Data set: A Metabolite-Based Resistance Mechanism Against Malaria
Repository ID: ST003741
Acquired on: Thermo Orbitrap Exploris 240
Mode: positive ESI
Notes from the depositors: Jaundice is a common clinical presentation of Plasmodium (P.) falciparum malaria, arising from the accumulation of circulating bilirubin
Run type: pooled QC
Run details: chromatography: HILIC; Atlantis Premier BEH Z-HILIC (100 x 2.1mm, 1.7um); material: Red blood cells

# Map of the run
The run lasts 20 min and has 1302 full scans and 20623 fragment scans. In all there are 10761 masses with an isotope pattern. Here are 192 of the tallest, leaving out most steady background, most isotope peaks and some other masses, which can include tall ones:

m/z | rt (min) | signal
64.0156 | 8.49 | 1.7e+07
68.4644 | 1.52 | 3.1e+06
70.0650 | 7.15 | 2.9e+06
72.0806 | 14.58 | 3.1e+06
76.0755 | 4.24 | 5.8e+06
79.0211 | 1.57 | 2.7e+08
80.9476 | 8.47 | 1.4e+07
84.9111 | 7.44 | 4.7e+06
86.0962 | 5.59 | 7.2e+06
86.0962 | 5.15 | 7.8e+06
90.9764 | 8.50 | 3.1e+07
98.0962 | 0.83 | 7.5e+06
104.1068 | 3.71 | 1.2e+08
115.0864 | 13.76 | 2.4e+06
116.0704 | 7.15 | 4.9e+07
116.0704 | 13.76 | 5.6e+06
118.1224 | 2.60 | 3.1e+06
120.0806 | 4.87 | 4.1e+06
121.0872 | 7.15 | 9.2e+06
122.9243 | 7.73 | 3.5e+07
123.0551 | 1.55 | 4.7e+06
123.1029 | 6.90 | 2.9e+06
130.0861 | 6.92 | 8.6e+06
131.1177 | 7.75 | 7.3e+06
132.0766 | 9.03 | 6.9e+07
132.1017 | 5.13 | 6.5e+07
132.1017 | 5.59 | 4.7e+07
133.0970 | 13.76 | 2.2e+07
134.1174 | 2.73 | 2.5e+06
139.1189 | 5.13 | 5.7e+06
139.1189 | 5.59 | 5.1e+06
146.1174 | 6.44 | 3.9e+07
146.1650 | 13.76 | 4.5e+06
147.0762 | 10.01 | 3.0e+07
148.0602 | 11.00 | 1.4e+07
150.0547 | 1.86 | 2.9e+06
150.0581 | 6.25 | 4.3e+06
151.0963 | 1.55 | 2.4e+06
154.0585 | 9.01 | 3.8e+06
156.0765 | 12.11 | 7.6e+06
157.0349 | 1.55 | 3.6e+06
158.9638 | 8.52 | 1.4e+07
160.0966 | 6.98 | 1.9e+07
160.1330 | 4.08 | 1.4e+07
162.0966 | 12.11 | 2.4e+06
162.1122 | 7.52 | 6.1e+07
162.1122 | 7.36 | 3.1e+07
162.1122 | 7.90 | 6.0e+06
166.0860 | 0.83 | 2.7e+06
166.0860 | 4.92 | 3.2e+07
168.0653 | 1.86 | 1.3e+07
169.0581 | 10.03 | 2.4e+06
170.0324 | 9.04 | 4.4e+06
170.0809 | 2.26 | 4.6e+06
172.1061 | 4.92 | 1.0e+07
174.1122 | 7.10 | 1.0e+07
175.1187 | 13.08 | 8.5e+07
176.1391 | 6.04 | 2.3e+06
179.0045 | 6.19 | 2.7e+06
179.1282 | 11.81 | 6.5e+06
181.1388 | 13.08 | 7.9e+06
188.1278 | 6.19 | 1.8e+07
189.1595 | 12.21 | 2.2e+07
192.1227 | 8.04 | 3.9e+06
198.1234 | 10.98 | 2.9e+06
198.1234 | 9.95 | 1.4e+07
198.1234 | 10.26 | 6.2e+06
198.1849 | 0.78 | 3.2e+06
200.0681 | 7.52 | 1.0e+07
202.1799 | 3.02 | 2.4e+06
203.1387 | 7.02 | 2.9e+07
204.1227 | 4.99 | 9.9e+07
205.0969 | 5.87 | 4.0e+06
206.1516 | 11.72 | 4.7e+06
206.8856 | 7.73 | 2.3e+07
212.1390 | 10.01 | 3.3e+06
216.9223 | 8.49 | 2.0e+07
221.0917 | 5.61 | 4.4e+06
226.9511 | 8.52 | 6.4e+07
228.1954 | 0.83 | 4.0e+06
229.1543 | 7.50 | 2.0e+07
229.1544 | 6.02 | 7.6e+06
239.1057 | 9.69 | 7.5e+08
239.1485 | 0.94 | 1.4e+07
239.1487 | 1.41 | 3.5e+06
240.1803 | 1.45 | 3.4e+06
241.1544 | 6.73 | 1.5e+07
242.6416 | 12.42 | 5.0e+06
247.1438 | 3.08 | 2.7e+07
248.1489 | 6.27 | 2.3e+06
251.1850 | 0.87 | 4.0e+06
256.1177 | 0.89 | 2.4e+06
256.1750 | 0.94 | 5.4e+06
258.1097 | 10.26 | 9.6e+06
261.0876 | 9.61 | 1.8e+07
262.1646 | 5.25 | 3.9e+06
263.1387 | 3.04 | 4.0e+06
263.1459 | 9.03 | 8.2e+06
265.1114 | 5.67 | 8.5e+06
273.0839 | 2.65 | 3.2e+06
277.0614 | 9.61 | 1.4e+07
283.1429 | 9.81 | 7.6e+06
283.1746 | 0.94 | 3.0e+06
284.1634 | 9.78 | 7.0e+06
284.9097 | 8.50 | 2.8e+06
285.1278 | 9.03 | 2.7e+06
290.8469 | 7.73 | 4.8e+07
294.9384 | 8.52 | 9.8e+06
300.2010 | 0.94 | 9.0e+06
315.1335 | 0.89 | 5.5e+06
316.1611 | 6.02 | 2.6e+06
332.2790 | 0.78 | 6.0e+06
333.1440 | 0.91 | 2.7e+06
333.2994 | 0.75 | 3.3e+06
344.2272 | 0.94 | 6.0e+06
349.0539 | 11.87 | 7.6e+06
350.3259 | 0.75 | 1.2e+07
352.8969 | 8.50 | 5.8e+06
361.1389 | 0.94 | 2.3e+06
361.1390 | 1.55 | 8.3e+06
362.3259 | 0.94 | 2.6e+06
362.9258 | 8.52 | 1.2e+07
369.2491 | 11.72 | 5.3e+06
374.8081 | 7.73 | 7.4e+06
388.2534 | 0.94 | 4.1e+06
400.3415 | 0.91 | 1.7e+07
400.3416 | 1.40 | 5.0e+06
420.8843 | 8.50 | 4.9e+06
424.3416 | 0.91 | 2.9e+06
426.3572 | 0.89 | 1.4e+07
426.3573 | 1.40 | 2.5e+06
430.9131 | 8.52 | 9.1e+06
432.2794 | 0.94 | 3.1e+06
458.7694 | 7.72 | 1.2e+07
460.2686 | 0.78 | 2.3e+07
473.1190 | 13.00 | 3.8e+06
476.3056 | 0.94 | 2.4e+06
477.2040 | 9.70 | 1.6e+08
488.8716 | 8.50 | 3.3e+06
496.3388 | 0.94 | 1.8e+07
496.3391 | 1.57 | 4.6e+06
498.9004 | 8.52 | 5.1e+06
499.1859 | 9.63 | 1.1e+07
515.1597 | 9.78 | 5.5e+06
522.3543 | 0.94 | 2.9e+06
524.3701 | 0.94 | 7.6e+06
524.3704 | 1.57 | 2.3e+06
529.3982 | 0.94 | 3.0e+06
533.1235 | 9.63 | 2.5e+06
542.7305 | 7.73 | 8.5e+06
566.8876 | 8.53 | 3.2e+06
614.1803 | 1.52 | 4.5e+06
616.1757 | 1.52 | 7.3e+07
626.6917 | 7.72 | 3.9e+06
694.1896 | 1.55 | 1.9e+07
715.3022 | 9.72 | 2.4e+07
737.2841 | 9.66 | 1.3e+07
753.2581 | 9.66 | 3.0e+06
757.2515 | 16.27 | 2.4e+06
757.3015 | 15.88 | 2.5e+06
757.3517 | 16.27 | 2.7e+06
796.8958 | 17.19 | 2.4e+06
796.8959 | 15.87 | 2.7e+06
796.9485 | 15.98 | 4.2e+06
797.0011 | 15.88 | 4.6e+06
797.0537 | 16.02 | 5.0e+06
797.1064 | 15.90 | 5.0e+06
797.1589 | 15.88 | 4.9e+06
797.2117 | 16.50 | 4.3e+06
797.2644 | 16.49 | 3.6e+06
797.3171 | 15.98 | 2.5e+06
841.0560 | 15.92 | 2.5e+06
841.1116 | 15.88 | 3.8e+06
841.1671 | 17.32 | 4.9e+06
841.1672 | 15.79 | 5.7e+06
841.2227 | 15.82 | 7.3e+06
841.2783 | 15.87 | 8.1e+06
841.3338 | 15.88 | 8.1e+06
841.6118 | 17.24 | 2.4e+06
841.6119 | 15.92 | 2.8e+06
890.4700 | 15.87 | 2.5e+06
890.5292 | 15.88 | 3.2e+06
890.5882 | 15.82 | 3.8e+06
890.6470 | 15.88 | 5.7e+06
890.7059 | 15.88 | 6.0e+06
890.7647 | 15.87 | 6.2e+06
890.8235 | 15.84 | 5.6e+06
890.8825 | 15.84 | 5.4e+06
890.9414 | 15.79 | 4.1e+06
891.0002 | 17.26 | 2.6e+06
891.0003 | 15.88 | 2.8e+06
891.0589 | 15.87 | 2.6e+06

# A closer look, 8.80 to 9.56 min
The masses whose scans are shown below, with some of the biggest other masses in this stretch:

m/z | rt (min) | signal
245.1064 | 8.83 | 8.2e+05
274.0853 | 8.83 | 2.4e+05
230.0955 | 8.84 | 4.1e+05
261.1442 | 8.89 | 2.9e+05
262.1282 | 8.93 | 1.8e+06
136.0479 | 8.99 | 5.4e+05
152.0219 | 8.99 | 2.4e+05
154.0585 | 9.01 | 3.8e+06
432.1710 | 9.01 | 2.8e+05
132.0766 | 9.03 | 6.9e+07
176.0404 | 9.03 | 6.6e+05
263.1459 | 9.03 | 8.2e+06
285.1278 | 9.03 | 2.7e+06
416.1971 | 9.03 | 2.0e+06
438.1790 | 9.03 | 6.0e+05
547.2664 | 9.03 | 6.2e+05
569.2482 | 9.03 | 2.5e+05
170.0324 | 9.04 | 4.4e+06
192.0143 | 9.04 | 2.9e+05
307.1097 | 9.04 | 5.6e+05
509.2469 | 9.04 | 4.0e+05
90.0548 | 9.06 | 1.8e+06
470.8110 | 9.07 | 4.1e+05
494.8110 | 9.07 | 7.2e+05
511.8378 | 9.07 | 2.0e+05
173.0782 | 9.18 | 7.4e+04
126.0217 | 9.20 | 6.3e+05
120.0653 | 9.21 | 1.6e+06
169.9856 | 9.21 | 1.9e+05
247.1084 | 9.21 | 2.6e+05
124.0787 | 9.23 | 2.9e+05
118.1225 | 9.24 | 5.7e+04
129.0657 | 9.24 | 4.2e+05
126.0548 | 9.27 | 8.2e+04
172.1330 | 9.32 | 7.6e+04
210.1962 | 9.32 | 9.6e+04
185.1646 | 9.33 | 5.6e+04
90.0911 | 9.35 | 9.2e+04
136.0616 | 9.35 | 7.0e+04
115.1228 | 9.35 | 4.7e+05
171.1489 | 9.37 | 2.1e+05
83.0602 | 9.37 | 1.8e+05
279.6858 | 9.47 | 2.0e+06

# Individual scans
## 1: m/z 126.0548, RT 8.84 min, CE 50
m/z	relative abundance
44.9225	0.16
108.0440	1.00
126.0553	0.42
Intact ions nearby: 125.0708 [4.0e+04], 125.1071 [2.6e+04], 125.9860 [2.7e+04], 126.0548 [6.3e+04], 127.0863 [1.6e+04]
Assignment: C6H8NO2+; most likely C6H7NO2 as [M+H]+. No structure assigned. This scan alone may not settle the call. Estimated probability 0.91.
Assigned peaks: m/z 126.0553 C6H8NO2+ precursor; m/z 108.0440 C6H6NO+ loss of H2O

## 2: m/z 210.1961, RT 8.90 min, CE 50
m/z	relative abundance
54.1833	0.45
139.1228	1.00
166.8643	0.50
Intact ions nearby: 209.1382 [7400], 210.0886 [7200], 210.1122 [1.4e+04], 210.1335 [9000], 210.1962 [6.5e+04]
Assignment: Tentative composition C12H24N3+. This scan alone may not settle the call. Estimated probability 0.77.
Assigned peaks: m/z 139.1228 C8H15N2+ loss of C4H9N

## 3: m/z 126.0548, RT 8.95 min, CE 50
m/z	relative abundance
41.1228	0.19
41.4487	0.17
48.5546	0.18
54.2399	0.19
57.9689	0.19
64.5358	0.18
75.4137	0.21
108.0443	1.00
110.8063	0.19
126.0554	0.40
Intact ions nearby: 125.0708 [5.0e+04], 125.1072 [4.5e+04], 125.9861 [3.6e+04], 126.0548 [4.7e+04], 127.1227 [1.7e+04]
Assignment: Composition C6H8NO2+; not identified further. This scan alone may not settle the call. Much of the strong signal is not assigned to this ion.

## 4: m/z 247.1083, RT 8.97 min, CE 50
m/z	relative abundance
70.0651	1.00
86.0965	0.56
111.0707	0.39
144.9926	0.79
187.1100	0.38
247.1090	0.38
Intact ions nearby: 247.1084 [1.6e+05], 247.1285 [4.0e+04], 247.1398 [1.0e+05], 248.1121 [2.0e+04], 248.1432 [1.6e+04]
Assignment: C8H20N2NaO3S+; most likely C8H20N2O3S as [M+Na]+. No structure assigned. This ion alone may not settle the call. Estimated probability 0.77.
Assigned peaks: m/z 247.1090 C8H20N2NaO3S+ precursor; m/z 144.9926 C3H6NaO3S+; m/z 86.0965 C5H12N+; m/z 70.0651 C4H8N+

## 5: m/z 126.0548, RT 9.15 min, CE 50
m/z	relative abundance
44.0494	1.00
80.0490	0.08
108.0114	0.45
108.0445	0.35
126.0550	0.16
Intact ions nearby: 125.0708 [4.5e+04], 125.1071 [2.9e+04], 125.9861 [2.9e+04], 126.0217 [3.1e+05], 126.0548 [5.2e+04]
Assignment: Composition C6H8NO2+; not identified further. Estimated probability 0.99.
Assigned peaks: m/z 126.0550 C6H8NO2+ precursor; m/z 108.0445 C6H6NO+ loss of H2O; m/z 80.0490 C5H6N+ loss of CH2O2; m/z 44.0494 C2H6N+ loss of C4H2O2
Candidates for C6H7NO2 [M+H]+, with the chance of each: 8% 4-Aminocatechol, Nc1ccc(O)c(O)c1; 4% 3-Hydroxypyridine-2-methanol, OCc1ncccc1O; 88% not listed

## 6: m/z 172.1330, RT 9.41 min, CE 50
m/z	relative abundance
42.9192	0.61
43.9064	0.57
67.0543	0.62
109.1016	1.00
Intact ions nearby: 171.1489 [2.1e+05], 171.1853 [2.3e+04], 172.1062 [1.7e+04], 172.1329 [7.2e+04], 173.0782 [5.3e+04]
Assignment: Composition C9H18NO2+; not identified further. Estimated probability 0.99.
Assigned peaks: m/z 109.1016 C8H13+ loss of CH5NO2; m/z 67.0543 C5H7+

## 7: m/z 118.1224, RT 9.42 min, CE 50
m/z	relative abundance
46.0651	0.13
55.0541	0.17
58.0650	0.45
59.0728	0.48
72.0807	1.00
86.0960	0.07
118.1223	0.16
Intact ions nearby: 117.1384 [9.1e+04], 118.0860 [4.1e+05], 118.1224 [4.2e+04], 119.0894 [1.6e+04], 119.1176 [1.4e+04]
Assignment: Composition C6H16NO+; not identified further. Estimated probability 1.00. Class: Organonitrogen compounds.
Assigned peaks: m/z 118.1223 C6H16NO+ precursor; m/z 86.0960 C5H12N+ loss of CH4O; m/z 72.0807 C4H10N+ loss of C2H6O; m/z 58.0650 C3H8N+ loss of C3H8O; m/z 55.0541 C4H7+; m/z 46.0651 C2H8N+ loss of C4H8O
Candidates for C6H16NO [M]+, with the chance of each: 10% 2-methylcholine, CC(O)C[N+](C)(C)C; 90% not listed

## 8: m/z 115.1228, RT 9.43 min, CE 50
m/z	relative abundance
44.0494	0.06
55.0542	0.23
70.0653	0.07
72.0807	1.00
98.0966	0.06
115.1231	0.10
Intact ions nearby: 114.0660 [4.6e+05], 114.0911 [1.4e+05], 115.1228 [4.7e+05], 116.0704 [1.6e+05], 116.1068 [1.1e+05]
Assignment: C6H15N2+; most likely C6H14N2 as [M+H]+. No structure assigned. Estimated probability 0.74.
Assigned peaks: m/z 115.1231 C6H15N2+ precursor; m/z 98.0966 C6H12N+ loss of NH3; m/z 72.0807 C4H10N+ loss of C2H5N; m/z 70.0653 C4H8N+ loss of C2H7N; m/z 55.0542 C4H7+ loss of C2H8N2; m/z 44.0494 C2H6N+ loss of C4H9N
Candidates for C6H14N2 [M+H]+, with the chance of each: 5% 2,4,5-trimethylimidazolidine, CC1NC(C)C(C)N1; 4% 2-methyl-1,3-diazepane, CC1NCCCCN1; 4% N'-ethenylbutane-1,4-diamine, C=CNCCCCN; 3% 2-(aziridin-1-yl)-2-methylpropan-1-amine, CC(C)(CN)N1CC1; 84% not listed

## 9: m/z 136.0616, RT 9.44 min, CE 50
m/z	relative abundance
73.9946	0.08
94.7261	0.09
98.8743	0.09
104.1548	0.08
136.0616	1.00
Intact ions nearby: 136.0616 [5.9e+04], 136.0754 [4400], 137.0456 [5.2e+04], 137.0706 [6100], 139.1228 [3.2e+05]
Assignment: Composition C5H6N5+; not identified further. This scan alone may not settle the call.

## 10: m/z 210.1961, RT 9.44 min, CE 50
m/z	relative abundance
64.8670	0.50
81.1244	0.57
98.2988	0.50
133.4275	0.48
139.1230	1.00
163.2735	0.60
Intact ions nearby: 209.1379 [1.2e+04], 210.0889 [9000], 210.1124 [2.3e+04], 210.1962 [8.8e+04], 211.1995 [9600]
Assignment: Composition C12H24N3+; not identified further. This scan alone may not settle the call. Much of the strong signal is not assigned to this ion.

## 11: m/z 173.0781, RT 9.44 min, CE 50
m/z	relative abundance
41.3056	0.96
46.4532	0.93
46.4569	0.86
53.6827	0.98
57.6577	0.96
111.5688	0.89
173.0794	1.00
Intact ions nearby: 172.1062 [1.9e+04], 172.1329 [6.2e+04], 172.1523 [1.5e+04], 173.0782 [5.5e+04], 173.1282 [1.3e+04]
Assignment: Composition C6H14NaO4+; not identified further. This ion alone may not settle the call. Much of the strong signal is not assigned to this ion.

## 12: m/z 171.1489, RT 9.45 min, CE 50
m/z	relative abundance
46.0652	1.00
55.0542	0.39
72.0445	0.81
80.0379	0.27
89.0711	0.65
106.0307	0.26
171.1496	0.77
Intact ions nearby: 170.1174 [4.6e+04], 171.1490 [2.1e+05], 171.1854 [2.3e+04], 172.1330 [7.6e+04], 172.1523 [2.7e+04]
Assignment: Likely 3-Cyclohexyl-1,1-dimethylurea, CN(C)C(=O)NC1CCCCC1 (C9H18N2O, [M+H]+). Estimated probability 0.90.
Assigned peaks: m/z 171.1496 C9H19N2O+ precursor; m/z 89.0711 C3H9N2O+ loss of C6H10; m/z 72.0445 C3H6NO+ loss of C6H13N; m/z 55.0542 C4H7+; m/z 46.0652 C2H8N+
Candidates for C9H18N2O [M+H]+, with the chance of each: 90% 3-Cyclohexyl-1,1-dimethylurea, CN(C)C(=O)NC1CCCCC1; 10% not listed

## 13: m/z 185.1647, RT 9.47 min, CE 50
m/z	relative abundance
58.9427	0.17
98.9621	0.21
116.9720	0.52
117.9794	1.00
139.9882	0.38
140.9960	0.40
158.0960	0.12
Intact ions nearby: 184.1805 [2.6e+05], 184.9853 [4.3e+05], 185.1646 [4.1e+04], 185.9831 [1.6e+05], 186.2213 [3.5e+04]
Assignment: Likely inorganic or metal-containing ion. This scan alone may not settle the call. Estimated probability 0.78. The spectrum may be mixed.

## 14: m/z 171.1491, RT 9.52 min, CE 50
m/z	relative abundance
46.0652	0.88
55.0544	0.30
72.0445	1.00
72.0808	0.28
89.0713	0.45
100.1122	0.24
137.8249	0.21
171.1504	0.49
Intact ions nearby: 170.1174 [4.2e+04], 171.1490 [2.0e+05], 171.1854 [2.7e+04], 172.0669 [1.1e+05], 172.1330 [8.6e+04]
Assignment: C9H19N2O+; most likely C9H18N2O as [M+H]+. No structure assigned. Estimated probability 0.97. Class: Organic carbonic acids and derivatives.
Assigned peaks: m/z 171.1504 C9H19N2O+ precursor; m/z 100.1122 C6H14N+ loss of C3H5NO; m/z 89.0713 C3H9N2O+ loss of C6H10; m/z 72.0808 C4H10N+ loss of C5H9NO; m/z 72.0445 C3H6NO+ loss of C6H13N; m/z 55.0544 C4H7+; m/z 46.0652 C2H8N+
Candidates for C9H18N2O [M+H]+, with the chance of each: 30% 3-Cyclohexyl-1,1-dimethylurea, CN(C)C(=O)NC1CCCCC1; 70% not listed

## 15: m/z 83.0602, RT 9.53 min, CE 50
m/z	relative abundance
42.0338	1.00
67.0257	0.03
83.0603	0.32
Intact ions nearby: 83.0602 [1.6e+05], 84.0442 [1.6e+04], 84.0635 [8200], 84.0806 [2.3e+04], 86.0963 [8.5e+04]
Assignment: Composition C4H7N2+; not identified further. Estimated probability 1.00.
Assigned peaks: m/z 83.0603 C4H7N2+ precursor; m/z 42.0338 C2H4N+ loss of C2H3N

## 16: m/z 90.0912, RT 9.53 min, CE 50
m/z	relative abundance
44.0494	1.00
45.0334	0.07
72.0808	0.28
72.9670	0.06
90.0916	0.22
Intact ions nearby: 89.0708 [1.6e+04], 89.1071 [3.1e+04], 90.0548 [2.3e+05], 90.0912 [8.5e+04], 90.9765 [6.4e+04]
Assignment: C4H12NO+; most likely C4H11NO as [M+H]+. No structure assigned. Estimated probability 0.99. Class: Organonitrogen compounds.
Assigned peaks: m/z 90.0916 C4H12NO+ precursor; m/z 72.0808 C4H10N+ loss of H2O; m/z 45.0334 C2H5O+ loss of C2H7N; m/z 44.0494 C2H6N+ loss of C2H6O
Candidates for C4H11NO [M+H]+, with the chance of each: 30% Dimethylethanolamine, CN(C)CCO; 29% 2-(ethylamino)ethanol, CCNCCO; 41% not listed

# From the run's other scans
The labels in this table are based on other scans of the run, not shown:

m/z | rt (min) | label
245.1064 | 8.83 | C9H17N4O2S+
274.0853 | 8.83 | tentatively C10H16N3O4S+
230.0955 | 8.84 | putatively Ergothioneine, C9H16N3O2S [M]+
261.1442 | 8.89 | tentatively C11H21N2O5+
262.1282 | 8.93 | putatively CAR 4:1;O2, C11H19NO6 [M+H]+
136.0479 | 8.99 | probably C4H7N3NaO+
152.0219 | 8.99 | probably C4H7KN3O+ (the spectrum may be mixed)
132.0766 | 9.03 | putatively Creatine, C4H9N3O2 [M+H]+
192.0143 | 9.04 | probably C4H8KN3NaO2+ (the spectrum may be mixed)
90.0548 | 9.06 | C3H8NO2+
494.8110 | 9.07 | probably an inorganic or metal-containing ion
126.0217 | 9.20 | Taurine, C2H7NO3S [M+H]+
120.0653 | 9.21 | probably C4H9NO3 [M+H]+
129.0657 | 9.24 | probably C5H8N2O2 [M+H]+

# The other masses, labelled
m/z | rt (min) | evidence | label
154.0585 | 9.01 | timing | probably [M+Na]+ of the molecule that gives 132.0766 (putatively Creatine)
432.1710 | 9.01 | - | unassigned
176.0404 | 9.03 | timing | probably [M+2Na-H]+ of the molecule that gives 132.0766 (putatively Creatine)
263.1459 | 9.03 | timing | probably [2M+H]+ of the molecule that gives 132.0766 (putatively Creatine)
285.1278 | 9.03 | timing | probably [2M+Na]+ of the molecule that gives 132.0766 (putatively Creatine)
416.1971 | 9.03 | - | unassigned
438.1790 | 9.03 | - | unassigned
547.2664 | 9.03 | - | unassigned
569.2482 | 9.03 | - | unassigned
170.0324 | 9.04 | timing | probably [M+K]+ of the molecule that gives 132.0766 (putatively Creatine)
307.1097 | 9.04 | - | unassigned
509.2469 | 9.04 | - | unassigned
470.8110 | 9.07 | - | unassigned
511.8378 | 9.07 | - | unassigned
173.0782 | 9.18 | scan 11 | probably C6H14NaO4+ (the spectrum may be mixed)
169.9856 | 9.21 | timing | probably [M+2Na-H]+ of the molecule that gives 126.0217 (Taurine)
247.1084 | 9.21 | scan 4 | probably C8H20N2O3S [M+Na]+
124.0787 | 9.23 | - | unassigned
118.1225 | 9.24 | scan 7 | C6H16NO+
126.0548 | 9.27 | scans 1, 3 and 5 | probably C6H7NO2 [M+H]+
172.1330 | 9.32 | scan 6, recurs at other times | C9H18NO2+ (perhaps background, or a peak's tail)
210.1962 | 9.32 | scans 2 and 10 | tentatively C12H24N3+
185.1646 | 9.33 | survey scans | probably an isotope peak of 182.1649
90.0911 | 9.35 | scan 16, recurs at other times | probably C4H11NO [M+H]+ (perhaps background, or a peak's tail)
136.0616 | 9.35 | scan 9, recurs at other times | probably C5H6N5+ (perhaps background, or a peak's tail)
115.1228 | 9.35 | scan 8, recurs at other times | probably C6H14N2 [M+H]+ (perhaps background, or a peak's tail)
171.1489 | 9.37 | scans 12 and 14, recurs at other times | likely 3-Cyclohexyl-1,1-dimethylurea, C9H18N2O [M+H]+ (perhaps background, or a peak's tail)
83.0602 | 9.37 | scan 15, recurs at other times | C4H7N2+ (perhaps background, or a peak's tail)
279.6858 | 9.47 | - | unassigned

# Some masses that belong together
- At 9.03 min, 6 masses probably come from one molecule, putatively Creatine (C4H9N3O2): 132.0766 [M+H]+, 154.0585 [M+Na]+, 170.0324 [M+K]+, 176.0404 [M+2Na-H]+, 263.1459 [2M+H]+ and 285.1278 [2M+Na]+.
- At 9.20 min, 2 masses probably come from one molecule, Taurine (C2H7NO3S): 126.0217 [M+H]+ and 169.9856 [M+2Na-H]+.